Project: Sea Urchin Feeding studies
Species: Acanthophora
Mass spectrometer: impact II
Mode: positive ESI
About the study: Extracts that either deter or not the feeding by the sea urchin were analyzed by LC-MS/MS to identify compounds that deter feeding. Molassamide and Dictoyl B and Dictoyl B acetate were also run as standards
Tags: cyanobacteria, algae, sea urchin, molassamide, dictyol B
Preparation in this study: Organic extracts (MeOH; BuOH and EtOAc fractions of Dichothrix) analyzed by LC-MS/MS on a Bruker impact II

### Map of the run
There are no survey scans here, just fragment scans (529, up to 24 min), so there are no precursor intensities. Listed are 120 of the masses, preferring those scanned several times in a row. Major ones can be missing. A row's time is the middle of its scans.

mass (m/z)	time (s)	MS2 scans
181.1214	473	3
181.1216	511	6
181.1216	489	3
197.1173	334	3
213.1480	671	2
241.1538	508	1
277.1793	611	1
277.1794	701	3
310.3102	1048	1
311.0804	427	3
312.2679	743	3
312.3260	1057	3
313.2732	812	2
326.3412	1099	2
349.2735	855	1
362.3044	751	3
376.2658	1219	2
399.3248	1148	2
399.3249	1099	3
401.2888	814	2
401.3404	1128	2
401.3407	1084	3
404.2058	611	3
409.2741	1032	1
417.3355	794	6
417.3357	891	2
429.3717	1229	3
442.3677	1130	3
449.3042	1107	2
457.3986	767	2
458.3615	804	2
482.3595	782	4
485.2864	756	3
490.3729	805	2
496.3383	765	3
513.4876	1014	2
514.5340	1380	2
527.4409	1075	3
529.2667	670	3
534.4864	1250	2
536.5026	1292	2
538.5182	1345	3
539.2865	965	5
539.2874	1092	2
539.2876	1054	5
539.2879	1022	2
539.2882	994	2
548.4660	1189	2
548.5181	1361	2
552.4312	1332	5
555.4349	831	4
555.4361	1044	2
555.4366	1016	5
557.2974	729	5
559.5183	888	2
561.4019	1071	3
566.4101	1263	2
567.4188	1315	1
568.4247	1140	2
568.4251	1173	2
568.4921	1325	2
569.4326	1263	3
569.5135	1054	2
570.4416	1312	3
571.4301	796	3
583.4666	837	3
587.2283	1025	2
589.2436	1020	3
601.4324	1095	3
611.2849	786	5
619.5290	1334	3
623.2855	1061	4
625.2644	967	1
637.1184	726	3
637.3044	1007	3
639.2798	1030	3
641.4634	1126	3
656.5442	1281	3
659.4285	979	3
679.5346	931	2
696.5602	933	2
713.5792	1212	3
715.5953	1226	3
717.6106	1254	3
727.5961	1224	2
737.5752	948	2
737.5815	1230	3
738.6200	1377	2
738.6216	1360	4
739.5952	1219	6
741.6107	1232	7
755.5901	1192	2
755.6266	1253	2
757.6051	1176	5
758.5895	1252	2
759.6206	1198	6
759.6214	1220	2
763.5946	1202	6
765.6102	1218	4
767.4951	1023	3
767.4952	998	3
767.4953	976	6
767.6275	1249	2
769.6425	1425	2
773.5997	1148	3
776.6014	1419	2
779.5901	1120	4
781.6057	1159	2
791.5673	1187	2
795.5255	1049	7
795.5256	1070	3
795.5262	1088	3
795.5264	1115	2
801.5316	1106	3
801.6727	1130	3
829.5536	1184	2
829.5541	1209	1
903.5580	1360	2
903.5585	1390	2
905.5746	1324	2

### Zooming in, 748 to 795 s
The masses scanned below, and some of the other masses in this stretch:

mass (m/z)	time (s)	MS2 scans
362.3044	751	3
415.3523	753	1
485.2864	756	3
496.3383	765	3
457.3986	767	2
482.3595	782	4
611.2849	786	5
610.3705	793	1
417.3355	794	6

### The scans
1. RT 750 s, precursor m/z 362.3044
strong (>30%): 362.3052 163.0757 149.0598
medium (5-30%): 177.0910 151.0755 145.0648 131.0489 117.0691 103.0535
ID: C23H39NO2, [M+H]+: CCCCCCCCCCCCCCCNC(C(=O)O)c1ccccc1 or an isomer (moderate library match). Branching and double-bond position are not determined by this spectrum.
Annotated peaks:
131.0489 = C9H7O+
145.0648 = C10H9O+
149.0598 = C9H9O2+
151.0755 = C9H11O2+
163.0757 = C10H11O2+ (C13H29N lost)
177.0910 = C11H13O2+ (C12H27N lost)
362.3052 = C23H40NO2+ precursor

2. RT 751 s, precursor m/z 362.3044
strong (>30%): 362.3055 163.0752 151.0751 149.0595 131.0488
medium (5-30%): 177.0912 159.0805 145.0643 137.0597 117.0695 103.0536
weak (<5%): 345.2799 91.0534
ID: Composition C23H40NO2+; not identified further. Class: Carboxylic acids and derivatives.
Annotated peaks:
103.0536 = C8H7+
117.0695 = C9H9+
131.0488 = C9H7O+
137.0597 = C8H9O2+
145.0643 = C10H9O+
149.0595 = C9H9O2+
151.0751 = C9H11O2+
159.0805 = C11H11O+
163.0752 = C10H11O2+ (C13H29N lost)
177.0912 = C11H13O2+ (C12H27N lost)
362.3055 = C23H40NO2+ precursor

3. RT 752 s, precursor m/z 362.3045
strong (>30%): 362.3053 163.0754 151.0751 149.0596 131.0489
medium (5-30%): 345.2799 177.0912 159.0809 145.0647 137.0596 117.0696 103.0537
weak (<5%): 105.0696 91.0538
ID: Composition C23H40NO2+; not identified further. Class: Carboxylic acids and derivatives.
Annotated peaks:
103.0537 = C8H7+
117.0696 = C9H9+
131.0489 = C9H7O+
137.0596 = C8H9O2+
145.0647 = C10H9O+
149.0596 = C9H9O2+
151.0751 = C9H11O2+
159.0809 = C11H11O+
163.0754 = C10H11O2+ (C13H29N lost)
177.0912 = C11H13O2+ (C12H27N lost)
362.3053 = C23H40NO2+ precursor

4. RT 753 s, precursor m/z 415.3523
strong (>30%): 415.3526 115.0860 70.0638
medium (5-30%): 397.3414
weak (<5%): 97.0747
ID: C23H47N2O4+; most likely C23H46N2O4 as [M+H]+. No structure assigned. Class: Carboxylic acids and derivatives.
Ranked candidates for C23H46N2O4 [M+H]+:
26% 3-hydroxyoctadecanoyl ornithine, CCCCCCCCCCCCCCCC(O)CC(=O)NC(CCCN)C(=O)O
6% CCCCCCC(O)CCCCCCCCCCC(=O)NC(CCCN)C(=O)O (in silico)
68% not listed
Annotated peaks:
115.0860 = C5H11N2O+
397.3414 = C23H45N2O3+ (H2O lost)
415.3526 = C23H47N2O4+ precursor

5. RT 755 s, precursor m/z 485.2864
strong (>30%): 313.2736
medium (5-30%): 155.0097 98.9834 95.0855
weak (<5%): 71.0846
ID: [M+H]+ of LPG 16:0, C22H45O9P.
Annotated peaks:
95.0855 = C7H11+
98.9834 = H4O4P+
155.0097 = C3H8O5P+
313.2736 = C19H37O3+ (C3H9O6P lost)

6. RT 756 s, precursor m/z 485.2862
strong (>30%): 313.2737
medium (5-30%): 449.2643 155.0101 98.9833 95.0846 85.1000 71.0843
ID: [M+H]+ of LPG 16:0, C22H45O9P.
Annotated peaks:
85.1000 = C6H13+
95.0846 = C7H11+
98.9833 = H4O4P+
155.0101 = C3H8O5P+
313.2737 = C19H37O3+ (C3H9O6P lost)
449.2643 = C22H42O7P+ (2 H2O lost)

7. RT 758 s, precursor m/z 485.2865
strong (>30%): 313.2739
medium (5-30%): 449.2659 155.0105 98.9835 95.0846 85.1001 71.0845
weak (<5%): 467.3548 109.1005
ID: [M+H]+ of LPG 16:0, C22H45O9P.
Annotated peaks:
71.0845 = C5H11+
85.1001 = C6H13+
95.0846 = C7H11+
98.9835 = H4O4P+
109.1005 = C8H13+
155.0105 = C3H8O5P+
313.2739 = C19H37O3+ (C3H9O6P lost)
449.2659 = C22H42O7P+ (2 H2O lost)

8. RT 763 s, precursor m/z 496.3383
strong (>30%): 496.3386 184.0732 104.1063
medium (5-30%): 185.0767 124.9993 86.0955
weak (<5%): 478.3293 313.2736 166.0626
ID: lysophosphatidylcholine; LPC 16:0; C24H50NO7P; [M+H]+. The spectrum gives chain length, not branching or attachment site.
Annotated peaks:
86.0955 = C5H12N+
104.1063 = C5H14NO+
124.9993 = C2H6O4P+
184.0732 = C5H15NO4P+
496.3386 = C24H51NO7P+ precursor

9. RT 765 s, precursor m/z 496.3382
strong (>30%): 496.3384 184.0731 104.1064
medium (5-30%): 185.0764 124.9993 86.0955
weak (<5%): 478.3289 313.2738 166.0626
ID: LPC 16:0, C24H50NO7P, [M+H]+; lysophosphatidylcholine by its class-specific fragments.
Annotated peaks:
86.0955 = C5H12N+
104.1064 = C5H14NO+
124.9993 = C2H6O4P+
166.0626 = C5H13NO3P+
184.0731 = C5H15NO4P+
496.3384 = C24H51NO7P+ precursor

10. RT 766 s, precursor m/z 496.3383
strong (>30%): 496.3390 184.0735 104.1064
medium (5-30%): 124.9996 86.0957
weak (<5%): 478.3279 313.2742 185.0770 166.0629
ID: lysophosphatidylcholine; LPC 16:0; C24H50NO7P; [M+H]+. Branching and the place of the chain on the backbone are not determined.
Annotated peaks:
86.0957 = C5H12N+
104.1064 = C5H14NO+
124.9996 = C2H6O4P+
166.0629 = C5H13NO3P+
184.0735 = C5H15NO4P+
496.3390 = C24H51NO7P+ precursor

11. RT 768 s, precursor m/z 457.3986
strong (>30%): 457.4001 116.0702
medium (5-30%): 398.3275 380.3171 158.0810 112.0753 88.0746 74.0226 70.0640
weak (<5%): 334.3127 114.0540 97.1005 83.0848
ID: By mass alone: 158.0810 C7H12NO3+, 116.0702 C5H10NO2+, 114.0540 C5H8NO2+, 97.1005 C7H13+, 88.0746 C4H10NO+, 83.0848 C6H11+, 74.0226 C2H4NO2+.

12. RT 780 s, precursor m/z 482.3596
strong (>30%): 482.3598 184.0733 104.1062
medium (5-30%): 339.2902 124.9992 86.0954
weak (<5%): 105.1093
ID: Probably LPC O-16:0, C24H52NO6P, as [M+H]+.
Annotated peaks:
86.0954 = C5H12N+
104.1062 = C5H14NO+
124.9992 = C2H6O4P+
184.0733 = C5H15NO4P+
339.2902 = C21H39O3+
482.3598 = C24H53NO6P+ precursor

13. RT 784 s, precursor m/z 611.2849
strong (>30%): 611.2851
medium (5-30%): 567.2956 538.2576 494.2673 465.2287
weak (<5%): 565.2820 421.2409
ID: C35H39N4O6+; most likely C35H38N4O6 as [M+H]+. No structure assigned. Class: Tetrapyrroles and derivatives.
Ranked candidates for C35H38N4O6 [M+H]+:
13% CCC1c2cc3[nH]c4c(c3C)C(=O)C(C(=O)O)c4c3nc(cc4[nH]c(cc(n2)C1C)c(C(C)=O)c4C)C(C)C3CCC(=O)OC
7% C=Cc1c(C)c2cc3nc(c(CC(=O)O)c4[nH]c(c(C)c5nc(cc1[nH]2)C(C)=C5CC)c(C)c4C(=O)O)C(CCC(=O)O)C3C
5% C=Cc1c(C)c2cc3nc(c(CC(=O)OC)c4nc(cc5[nH]c(cc1[nH]2)c(C)c5CC)C(C)=C4C(=O)O)C(CCC(=O)O)C3C
4% C=CC1=C(C)c2cc3nc(c(CC(=O)O)c4[nH]c(cc5[nH]c(cc1n2)c(C)c5CC)c(C)c4C(=O)O)C(CCC(=O)O)C3CC
3% CCC1=C(C)C2=NC1=CC1=NC(=C(CC(=O)O)C3=NC(=CC4=NC(=C2)C(CC)=C4C)C(C)C3CCC(=O)OC)C(C(=O)O)=C1C (in silico)
68% not listed
Annotated peaks:
421.2409 = C30H31NO+•
494.2673 = C33H36NO3+ (C2H3N3O3 lost)
538.2576 = C34H36NO5+ (CH3N3O lost)
565.2820 = C34H37N4O4+ (CH2O2 lost)
567.2956 = C34H39N4O4+ (CO2 lost)
611.2851 = C35H39N4O6+ precursor

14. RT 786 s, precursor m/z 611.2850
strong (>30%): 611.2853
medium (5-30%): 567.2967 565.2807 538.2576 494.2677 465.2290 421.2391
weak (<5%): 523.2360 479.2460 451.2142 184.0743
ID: C35H39N4O6+; most likely C35H38N4O6 as [M+H]+. No structure assigned. Class: Tetrapyrroles and derivatives.
Ranked candidates for C35H38N4O6 [M+H]+:
13% CCC1c2cc3[nH]c4c(c3C)C(=O)C(C(=O)O)c4c3nc(cc4[nH]c(cc(n2)C1C)c(C(C)=O)c4C)C(C)C3CCC(=O)OC
7% C=Cc1c(C)c2cc3nc(c(CC(=O)O)c4[nH]c(c(C)c5nc(cc1[nH]2)C(C)=C5CC)c(C)c4C(=O)O)C(CCC(=O)O)C3C
5% C=Cc1c(C)c2cc3nc(c(CC(=O)OC)c4nc(cc5[nH]c(cc1[nH]2)c(C)c5CC)C(C)=C4C(=O)O)C(CCC(=O)O)C3C
4% C=CC1=C(C)c2cc3nc(c(CC(=O)O)c4[nH]c(cc5[nH]c(cc1n2)c(C)c5CC)c(C)c4C(=O)O)C(CCC(=O)O)C3CC
3% CCC1=C(C)C2=NC1=CC1=NC(=C(CC(=O)O)C3=NC(=CC4=NC(=C2)C(CC)=C4C)C(C)C3CCC(=O)OC)C(C(=O)O)=C1C (in silico)
68% not listed
Annotated peaks:
451.2142 = C33H27N2+
479.2460 = C32H33NO3+•
494.2677 = C33H36NO3+ (C2H3N3O3 lost)
538.2576 = C34H36NO5+ (CH3N3O lost)
565.2807 = C34H37N4O4+ (CH2O2 lost)
567.2967 = C34H39N4O4+ (CO2 lost)
611.2853 = C35H39N4O6+ precursor

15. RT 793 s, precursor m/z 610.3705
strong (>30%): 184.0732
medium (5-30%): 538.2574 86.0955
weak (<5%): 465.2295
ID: Probably PC 21:1;O2, C29H56NO10P, as [M+H]+.
Annotated peaks:
86.0955 = C5H12N+
184.0732 = C5H15NO4P+

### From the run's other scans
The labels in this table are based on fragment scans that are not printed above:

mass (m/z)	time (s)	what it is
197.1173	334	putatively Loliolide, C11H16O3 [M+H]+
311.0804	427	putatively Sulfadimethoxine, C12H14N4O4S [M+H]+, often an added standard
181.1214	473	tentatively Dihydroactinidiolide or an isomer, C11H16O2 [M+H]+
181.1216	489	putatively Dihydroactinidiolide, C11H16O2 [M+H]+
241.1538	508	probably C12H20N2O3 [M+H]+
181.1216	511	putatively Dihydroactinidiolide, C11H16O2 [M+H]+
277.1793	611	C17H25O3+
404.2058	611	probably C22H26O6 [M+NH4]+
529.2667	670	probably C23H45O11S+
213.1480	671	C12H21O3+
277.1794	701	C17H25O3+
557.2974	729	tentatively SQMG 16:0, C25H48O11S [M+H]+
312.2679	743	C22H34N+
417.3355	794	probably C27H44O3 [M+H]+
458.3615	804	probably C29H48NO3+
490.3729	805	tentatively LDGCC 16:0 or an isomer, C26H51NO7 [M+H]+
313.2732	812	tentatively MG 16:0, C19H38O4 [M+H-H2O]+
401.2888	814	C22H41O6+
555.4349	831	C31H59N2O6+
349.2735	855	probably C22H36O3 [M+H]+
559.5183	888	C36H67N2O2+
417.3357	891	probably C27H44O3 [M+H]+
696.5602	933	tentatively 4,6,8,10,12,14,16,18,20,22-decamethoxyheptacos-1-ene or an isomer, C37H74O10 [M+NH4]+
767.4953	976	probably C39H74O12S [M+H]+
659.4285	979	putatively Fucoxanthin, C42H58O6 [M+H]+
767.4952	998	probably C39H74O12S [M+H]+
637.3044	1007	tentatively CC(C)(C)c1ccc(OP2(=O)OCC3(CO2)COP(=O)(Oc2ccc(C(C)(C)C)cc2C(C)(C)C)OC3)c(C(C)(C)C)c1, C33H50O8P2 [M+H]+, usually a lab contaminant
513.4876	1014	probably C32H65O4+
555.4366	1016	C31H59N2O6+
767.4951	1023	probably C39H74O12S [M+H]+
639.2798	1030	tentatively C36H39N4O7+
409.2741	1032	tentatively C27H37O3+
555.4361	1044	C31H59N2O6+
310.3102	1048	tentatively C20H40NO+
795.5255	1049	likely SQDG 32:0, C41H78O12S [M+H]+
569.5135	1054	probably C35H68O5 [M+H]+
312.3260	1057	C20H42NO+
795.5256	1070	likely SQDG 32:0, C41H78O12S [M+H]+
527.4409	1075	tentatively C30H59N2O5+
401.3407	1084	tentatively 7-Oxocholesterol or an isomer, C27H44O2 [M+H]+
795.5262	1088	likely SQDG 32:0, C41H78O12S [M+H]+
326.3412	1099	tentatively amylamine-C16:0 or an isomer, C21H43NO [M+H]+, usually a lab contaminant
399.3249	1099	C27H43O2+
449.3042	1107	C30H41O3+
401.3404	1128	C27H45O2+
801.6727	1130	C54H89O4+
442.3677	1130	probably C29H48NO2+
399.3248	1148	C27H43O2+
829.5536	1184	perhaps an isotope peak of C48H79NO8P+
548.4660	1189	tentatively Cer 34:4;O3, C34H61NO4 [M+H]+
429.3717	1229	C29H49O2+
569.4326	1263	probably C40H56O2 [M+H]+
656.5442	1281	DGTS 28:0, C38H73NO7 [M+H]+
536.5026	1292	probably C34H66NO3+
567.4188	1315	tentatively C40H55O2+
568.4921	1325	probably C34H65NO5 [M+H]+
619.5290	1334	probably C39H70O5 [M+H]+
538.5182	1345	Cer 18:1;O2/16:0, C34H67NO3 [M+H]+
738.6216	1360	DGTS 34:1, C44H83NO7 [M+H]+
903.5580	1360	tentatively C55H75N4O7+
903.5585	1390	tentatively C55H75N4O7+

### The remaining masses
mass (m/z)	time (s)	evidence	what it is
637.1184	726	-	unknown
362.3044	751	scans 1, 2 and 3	tentatively CCCCCCCCCCCCCCCNC(C(=O)O)c1ccccc1 or an isomer, C23H39NO2 [M+H]+
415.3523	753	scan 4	probably C23H46N2O4 [M+H]+
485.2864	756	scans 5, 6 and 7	LPG 16:0, C22H45O9P [M+H]+
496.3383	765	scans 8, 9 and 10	LPC 16:0, C24H50NO7P [M+H]+
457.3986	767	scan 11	unknown
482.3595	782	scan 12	likely LPC O-16:0, C24H52NO6P [M+H]+
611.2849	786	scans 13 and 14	probably C35H38N4O6 [M+H]+
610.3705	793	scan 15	likely PC 21:1;O2, C29H56NO10P [M+H]+
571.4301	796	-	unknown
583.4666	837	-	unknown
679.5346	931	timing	probably [M+H]+ of the molecule that gives 696.5602 (C37H74O10)
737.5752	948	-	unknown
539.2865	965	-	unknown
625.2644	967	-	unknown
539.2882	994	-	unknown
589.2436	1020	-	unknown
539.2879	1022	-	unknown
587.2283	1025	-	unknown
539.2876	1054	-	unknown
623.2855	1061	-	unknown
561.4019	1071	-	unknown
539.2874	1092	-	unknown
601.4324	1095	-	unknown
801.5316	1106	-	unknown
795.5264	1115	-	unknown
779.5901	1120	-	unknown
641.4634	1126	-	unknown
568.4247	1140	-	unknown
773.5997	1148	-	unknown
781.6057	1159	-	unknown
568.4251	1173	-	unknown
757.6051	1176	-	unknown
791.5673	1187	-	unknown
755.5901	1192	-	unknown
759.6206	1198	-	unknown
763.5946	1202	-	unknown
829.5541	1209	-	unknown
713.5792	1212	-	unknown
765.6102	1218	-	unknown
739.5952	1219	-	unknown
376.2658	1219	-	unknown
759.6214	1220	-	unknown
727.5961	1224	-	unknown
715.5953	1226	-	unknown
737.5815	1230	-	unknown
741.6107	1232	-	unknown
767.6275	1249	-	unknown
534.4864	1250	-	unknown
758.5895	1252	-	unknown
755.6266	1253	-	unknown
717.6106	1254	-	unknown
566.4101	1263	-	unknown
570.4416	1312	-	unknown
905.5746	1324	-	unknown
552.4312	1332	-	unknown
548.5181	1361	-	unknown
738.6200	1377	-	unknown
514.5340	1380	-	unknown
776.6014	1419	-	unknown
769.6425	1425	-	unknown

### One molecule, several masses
- At 933 s, 2 masses probably come from one molecule, tentatively 4,6,8,10,12,14,16,18,20,22-decamethoxyheptacos-1-ene or an isomer (C37H74O10): 696.5602 [M+NH4]+ and 679.5346 [M+H]+.